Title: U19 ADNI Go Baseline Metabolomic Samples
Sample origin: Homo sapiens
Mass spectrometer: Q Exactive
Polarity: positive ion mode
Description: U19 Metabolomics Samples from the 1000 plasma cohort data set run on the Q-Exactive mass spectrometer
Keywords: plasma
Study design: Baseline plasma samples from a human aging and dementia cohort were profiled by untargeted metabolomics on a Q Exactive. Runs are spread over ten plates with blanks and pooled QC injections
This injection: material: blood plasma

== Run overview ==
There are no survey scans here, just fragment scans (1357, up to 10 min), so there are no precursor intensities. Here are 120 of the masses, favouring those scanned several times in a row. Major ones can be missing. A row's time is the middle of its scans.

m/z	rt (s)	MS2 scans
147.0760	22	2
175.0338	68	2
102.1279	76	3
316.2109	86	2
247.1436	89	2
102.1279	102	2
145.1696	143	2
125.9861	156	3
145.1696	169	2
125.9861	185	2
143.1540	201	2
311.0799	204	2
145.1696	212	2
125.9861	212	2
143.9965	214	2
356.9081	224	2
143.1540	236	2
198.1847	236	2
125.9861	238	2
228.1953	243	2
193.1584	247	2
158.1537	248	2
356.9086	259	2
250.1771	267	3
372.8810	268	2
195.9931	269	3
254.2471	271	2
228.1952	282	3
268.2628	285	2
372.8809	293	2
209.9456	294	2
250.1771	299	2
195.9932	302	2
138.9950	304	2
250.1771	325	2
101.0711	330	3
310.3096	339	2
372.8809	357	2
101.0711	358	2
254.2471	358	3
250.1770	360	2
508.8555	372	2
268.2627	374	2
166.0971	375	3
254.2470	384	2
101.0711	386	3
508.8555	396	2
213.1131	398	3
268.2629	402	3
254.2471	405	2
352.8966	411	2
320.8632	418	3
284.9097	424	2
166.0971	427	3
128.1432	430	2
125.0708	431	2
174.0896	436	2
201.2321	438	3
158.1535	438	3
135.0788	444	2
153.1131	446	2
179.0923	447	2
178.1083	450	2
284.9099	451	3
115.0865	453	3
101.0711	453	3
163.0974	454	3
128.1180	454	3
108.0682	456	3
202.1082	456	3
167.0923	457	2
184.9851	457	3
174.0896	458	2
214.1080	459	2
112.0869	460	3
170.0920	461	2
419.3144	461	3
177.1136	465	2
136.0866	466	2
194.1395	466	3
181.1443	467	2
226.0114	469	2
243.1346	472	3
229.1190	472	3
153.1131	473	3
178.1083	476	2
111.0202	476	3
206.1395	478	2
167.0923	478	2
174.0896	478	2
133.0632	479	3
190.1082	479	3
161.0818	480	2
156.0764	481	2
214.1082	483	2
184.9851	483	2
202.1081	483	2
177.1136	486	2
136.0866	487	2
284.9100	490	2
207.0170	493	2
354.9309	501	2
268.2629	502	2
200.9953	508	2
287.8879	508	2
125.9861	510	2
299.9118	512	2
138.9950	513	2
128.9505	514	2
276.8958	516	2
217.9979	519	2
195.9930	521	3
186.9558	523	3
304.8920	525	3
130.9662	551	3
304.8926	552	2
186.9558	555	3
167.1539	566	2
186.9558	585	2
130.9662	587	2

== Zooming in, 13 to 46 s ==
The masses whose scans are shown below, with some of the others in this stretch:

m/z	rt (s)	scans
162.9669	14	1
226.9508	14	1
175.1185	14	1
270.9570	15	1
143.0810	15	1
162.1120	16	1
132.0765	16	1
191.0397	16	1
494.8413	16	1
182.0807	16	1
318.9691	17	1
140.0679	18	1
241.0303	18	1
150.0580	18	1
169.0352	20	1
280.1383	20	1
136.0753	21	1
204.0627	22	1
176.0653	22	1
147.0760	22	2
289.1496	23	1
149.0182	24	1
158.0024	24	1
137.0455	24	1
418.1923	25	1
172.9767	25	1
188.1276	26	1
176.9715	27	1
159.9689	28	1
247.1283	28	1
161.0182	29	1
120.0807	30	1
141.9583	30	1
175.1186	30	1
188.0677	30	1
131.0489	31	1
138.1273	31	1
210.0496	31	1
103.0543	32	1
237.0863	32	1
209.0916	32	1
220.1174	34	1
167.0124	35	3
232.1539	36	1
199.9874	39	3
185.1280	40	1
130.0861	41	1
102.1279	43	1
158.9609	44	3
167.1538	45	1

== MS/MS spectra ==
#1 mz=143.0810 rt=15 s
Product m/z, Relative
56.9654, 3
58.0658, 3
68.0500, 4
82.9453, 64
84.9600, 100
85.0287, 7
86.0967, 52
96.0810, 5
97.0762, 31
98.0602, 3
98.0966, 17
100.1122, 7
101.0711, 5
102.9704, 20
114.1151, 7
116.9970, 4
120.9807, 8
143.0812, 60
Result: Best ion formula, uncertain: C6H11N2O2+. Some main peaks are unassigned, so the spectrum may be mixed.

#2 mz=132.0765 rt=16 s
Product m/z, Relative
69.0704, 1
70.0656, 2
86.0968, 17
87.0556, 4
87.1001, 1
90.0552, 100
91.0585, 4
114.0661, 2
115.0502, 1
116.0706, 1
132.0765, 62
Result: [M+H]+ of C4H9N3O2, probably Creatine, CN(CC(=O)O)C(=N)N. Estimated probability 0.89. Class: Carboxylic acids and derivatives.
Peak formulas, by exact mass:
  132.0765 precursor
  90.0552 C3H8NO2+
Chance of each structure for C4H9N3O2 [M+H]+:
  Creatine, CN(CC(=O)O)C(=N)N 0.89
  other 0.11

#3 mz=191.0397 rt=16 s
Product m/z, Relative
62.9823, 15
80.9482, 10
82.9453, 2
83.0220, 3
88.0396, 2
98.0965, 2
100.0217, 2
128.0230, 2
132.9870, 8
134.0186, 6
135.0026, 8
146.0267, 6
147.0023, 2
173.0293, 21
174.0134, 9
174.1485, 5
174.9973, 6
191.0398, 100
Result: Precursor loses NH3 to 174.0134, H2O to 173.0293.

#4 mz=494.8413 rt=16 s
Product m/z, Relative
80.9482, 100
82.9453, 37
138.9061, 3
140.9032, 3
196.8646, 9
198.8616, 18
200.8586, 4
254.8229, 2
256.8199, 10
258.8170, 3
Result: Reads as inorganic or metal-containing ion. Estimated probability 0.80.

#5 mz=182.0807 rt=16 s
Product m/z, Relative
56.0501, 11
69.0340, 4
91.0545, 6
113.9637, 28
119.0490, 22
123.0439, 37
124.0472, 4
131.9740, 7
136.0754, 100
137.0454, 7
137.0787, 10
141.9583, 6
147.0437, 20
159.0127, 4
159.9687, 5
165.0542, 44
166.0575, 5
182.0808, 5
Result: Precursor loses NH3 to 165.0542, H2O + NH3 to 147.0437, CH2O2 to 136.0754. Candidate ion formulas, none certain: C9H12NO3+, score 0.92. Top candidate: [M+H]+ of C9H11NO3. If C9H12NO3+: fragments: 165.0542 C9H9O3+, 147.0437 C9H7O2+, 136.0754 C8H10NO+, 123.0439 C7H7O2+, 119.0490 C8H7O+, 91.0545 C7H7+, 56.0501 C3H6N+. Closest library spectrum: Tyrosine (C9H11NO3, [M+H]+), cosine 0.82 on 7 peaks; too weak to name it.

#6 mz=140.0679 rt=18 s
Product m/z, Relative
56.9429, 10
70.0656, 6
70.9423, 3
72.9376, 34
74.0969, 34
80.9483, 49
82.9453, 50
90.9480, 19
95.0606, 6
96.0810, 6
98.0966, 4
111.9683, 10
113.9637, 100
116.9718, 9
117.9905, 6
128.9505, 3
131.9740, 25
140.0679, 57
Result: Reads as inorganic or metal-containing ion. A better scan would help confirm this. Estimated probability 0.78.

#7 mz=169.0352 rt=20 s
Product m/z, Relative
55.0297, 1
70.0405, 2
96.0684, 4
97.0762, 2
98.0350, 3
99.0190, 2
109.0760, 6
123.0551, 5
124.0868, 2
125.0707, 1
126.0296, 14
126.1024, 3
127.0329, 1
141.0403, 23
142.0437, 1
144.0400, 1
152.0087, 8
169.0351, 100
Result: [M+H]+ of C5H4N4O3, probably Uric acid, O=c1[nH]c(=O)c2[nH]c(O)nc2[nH]1. Estimated probability 0.87. Class: Imidazopyrimidines.
Peak formulas, by exact mass:
  169.0351 precursor
  141.0403 C4H5N4O2+
  126.0296 C4H4N3O2+
  99.0190 C3H3N2O2+
  98.0350 C3H4N3O+
Chance of each structure for C5H4N4O3 [M+H]+:
  Uric acid, O=c1[nH]c(=O)c2[nH]c(O)nc2[nH]1 0.87
  2,4-dihydro-1H-pyrazolo[4,3-d]pyrimidine-3,5,7-trione, O=c1[nH]c(=O)c2[nH][nH]c(=O)c2[nH]1 0.04
  other 0.09

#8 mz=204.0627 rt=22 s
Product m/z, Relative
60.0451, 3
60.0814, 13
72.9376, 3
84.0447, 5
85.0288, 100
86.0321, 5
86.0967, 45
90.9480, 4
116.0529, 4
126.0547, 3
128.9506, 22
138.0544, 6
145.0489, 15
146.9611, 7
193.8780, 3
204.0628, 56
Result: Best ion formula, uncertain: C9H11NNaO3+. Another ion of the same compound would help confirm this. Estimated probability 0.88.
Peak formulas, by exact mass:
  204.0628 precursor
  145.0489 C7H8NNaO+•
  138.0544 C7H8NO2+
  85.0288 C4H5O2+
  84.0447 C4H6NO+

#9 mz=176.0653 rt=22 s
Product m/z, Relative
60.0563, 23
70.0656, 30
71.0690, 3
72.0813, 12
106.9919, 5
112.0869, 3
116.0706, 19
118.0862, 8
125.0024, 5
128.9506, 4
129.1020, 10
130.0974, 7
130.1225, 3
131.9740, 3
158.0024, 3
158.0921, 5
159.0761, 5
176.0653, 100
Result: No annotation.

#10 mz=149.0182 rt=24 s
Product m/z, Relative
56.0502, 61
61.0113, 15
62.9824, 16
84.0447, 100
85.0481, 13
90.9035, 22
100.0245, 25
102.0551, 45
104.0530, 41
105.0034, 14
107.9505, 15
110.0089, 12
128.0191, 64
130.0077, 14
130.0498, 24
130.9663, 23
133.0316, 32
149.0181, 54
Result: No confident match or formula.

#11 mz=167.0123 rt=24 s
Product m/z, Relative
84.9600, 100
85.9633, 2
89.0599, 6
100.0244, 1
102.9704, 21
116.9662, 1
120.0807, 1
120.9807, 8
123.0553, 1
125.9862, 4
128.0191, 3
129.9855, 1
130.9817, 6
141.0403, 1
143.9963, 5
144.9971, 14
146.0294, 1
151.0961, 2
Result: Reads as inorganic or metal-containing ion. Estimated probability 0.80.

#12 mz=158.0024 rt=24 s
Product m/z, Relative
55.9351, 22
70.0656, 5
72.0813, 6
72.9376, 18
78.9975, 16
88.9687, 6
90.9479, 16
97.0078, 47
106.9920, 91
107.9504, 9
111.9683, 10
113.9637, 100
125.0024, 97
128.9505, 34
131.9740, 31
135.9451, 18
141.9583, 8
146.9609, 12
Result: Reads as inorganic or metal-containing ion. A better scan would help confirm this. Estimated probability 0.78.

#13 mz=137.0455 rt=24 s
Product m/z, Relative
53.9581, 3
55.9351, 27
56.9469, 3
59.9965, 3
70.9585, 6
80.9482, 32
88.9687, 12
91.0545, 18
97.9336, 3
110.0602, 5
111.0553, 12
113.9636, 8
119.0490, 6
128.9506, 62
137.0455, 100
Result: The ion is C5H5N4O+. A better scan would help confirm this. Some main peaks are unassigned, so the spectrum may be mixed.

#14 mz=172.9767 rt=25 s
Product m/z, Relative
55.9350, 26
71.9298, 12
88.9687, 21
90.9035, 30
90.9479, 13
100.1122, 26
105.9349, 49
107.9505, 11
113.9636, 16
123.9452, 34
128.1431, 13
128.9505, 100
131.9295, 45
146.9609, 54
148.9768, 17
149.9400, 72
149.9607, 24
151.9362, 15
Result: Reads as inorganic or metal-containing ion. Estimated probability 0.80.

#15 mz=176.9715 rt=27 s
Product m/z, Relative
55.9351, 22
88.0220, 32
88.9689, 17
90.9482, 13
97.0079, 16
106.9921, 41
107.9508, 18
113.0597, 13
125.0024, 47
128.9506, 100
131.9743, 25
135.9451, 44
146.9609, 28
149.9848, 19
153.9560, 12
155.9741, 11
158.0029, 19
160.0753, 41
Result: Reads as inorganic or metal-containing ion. Estimated probability 0.80.

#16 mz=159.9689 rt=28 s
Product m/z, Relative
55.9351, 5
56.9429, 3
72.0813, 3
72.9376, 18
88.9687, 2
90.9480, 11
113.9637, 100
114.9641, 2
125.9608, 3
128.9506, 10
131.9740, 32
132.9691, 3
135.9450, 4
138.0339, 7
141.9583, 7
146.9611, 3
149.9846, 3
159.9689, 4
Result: Reads as inorganic or metal-containing ion. Estimated probability 0.80.

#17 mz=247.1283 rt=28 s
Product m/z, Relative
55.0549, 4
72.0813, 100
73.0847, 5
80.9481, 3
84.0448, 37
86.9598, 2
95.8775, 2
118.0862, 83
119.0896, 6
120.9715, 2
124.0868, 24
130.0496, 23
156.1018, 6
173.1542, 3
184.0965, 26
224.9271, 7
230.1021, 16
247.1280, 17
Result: Tentatively gamma-glutamylvaline, CC(C)C(NC(=O)CCC(N)C(=O)O)C(=O)O (C10H18N2O5, [M+H]+). Estimated probability 0.70. Class: Carboxylic acids and derivatives.
Peak formulas, by exact mass:
  247.1280 precursor
  230.1021 C10H16NO5+
  184.0965 C9H14NO3+
  156.1018 C8H14NO2+
  130.0496 C5H8NO3+
  118.0862 C5H12NO2+
  84.0448 C4H6NO+
  72.0813 C4H10N+
Chance of each structure for C10H18N2O5 [M+H]+:
  gamma-glutamylvaline, CC(C)C(NC(=O)CCC(N)C(=O)O)C(=O)O 0.70
  2-amino-5-[[(1S)-1-carboxybutyl]amino]-5-oxopentanoic acid, CCCC(NC(=O)CCC(N)C(=O)O)C(=O)O 0.04
  other 0.26

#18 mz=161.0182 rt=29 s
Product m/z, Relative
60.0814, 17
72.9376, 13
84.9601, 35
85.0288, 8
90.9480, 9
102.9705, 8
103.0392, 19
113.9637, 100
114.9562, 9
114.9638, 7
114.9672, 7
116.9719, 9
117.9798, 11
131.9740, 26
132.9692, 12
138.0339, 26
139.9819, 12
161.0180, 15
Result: Reads as inorganic or metal-containing ion. Estimated probability 0.80.

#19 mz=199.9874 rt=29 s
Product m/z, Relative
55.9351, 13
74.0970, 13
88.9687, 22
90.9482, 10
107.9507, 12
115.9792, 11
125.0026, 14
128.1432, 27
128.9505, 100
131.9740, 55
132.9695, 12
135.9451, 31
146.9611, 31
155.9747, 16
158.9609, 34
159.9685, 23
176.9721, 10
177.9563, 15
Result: Reads as inorganic or metal-containing ion. Estimated probability 0.80.

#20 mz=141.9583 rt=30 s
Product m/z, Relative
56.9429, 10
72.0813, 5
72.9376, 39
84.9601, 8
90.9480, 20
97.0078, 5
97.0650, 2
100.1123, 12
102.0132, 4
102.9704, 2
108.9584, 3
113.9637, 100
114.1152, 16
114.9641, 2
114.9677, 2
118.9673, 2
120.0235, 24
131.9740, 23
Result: Reads as inorganic or metal-containing ion. Estimated probability 0.80.

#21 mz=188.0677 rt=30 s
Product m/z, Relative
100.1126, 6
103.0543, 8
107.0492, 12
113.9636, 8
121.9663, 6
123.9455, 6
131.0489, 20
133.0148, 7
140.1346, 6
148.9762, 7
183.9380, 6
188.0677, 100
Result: Ion C9H11NNaO2+, likely [M+Na]+ of C9H11NO2; structure open.

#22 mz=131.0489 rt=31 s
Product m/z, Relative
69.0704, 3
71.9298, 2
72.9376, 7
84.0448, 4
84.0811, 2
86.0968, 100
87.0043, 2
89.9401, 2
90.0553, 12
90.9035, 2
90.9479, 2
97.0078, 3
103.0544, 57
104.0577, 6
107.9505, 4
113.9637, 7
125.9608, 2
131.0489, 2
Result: Precursor loses CO to 103.0544. Small ions: 103.0544 C8H7+.

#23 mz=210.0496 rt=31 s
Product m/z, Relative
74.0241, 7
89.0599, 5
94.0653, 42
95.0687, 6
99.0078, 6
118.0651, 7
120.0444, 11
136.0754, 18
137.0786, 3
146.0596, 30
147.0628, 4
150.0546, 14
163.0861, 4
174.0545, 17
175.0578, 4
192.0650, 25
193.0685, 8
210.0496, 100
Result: Comes out with scan 21, and together they fit one molecule, C9H11NO2, as [M+Na]+ there and [M+2Na-H]+ here. Without that clue: Small ions: 99.0078 C4H3O3+, 89.0599 C4H9O2+.

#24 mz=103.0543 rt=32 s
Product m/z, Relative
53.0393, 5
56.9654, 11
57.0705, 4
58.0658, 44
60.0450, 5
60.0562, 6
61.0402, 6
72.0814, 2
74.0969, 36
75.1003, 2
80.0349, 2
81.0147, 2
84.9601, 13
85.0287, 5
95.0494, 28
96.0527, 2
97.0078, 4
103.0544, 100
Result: Best ion formula, uncertain: C8H7+. The call may need more than this one scan.

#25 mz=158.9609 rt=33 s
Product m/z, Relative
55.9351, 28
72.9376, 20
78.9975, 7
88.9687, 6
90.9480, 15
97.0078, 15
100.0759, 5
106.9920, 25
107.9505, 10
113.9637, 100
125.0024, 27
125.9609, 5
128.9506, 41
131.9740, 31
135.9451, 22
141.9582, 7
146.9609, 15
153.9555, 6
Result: Reads as inorganic or metal-containing ion. Estimated probability 0.80.

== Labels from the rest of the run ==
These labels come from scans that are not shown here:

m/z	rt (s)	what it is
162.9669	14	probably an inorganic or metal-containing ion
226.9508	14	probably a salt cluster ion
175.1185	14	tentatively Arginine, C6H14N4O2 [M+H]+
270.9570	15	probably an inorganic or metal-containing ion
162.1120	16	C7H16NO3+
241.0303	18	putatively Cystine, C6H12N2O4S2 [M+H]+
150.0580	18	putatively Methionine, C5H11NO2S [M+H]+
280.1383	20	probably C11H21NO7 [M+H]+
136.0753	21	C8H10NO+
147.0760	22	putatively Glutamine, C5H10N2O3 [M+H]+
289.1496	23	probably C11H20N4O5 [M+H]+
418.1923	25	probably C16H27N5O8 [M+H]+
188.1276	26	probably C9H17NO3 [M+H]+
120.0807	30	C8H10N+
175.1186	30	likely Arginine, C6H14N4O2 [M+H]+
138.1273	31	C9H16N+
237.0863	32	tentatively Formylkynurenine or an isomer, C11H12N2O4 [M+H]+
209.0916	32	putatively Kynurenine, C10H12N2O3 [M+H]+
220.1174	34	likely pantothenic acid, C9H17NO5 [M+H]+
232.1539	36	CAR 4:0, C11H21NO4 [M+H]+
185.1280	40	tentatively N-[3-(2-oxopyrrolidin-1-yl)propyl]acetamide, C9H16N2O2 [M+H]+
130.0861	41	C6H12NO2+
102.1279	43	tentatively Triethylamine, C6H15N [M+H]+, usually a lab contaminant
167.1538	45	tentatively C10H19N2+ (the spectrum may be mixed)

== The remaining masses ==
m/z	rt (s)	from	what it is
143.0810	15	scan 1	tentatively C6H11N2O2+ (the spectrum may be mixed)
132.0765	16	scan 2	likely Creatine, C4H9N3O2 [M+H]+
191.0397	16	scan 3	unassigned
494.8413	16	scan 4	probably an inorganic or metal-containing ion
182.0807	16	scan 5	unassigned
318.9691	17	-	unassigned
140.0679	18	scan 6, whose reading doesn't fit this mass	unassigned
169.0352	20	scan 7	likely Uric acid, C5H4N4O3 [M+H]+
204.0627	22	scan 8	tentatively C9H11NNaO3+
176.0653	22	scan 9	unassigned
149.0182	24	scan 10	unassigned
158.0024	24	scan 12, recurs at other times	probably an inorganic or metal-containing ion (perhaps background, or a peak's tail)
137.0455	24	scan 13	probably C5H5N4O+ (the spectrum may be mixed)
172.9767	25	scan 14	probably an inorganic or metal-containing ion
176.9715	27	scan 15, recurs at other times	probably an inorganic or metal-containing ion (perhaps background, or a peak's tail)
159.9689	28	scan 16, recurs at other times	probably an inorganic or metal-containing ion (perhaps background, or a peak's tail)
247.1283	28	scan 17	tentatively gamma-glutamylvaline, C10H18N2O5 [M+H]+
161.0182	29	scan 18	probably an inorganic or metal-containing ion
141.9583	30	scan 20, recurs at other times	probably an inorganic or metal-containing ion (perhaps background, or a peak's tail)
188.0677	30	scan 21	probably C9H11NO2 [M+Na]+
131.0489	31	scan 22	unassigned
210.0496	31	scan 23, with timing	probably [M+2Na-H]+ of the molecule that gives 188.0677 (C9H11NO2)
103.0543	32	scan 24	tentatively C8H7+
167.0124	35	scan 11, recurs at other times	probably an inorganic or metal-containing ion (perhaps background, or a peak's tail)
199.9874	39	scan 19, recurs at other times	probably an inorganic or metal-containing ion (perhaps background, or a peak's tail)
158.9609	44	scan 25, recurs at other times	probably an inorganic or metal-containing ion (perhaps background, or a peak's tail)

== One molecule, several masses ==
- At 30 s, 2 masses probably come from one molecule, C9H11NO2: 188.0677 [M+Na]+ and 210.0496 [M+2Na-H]+.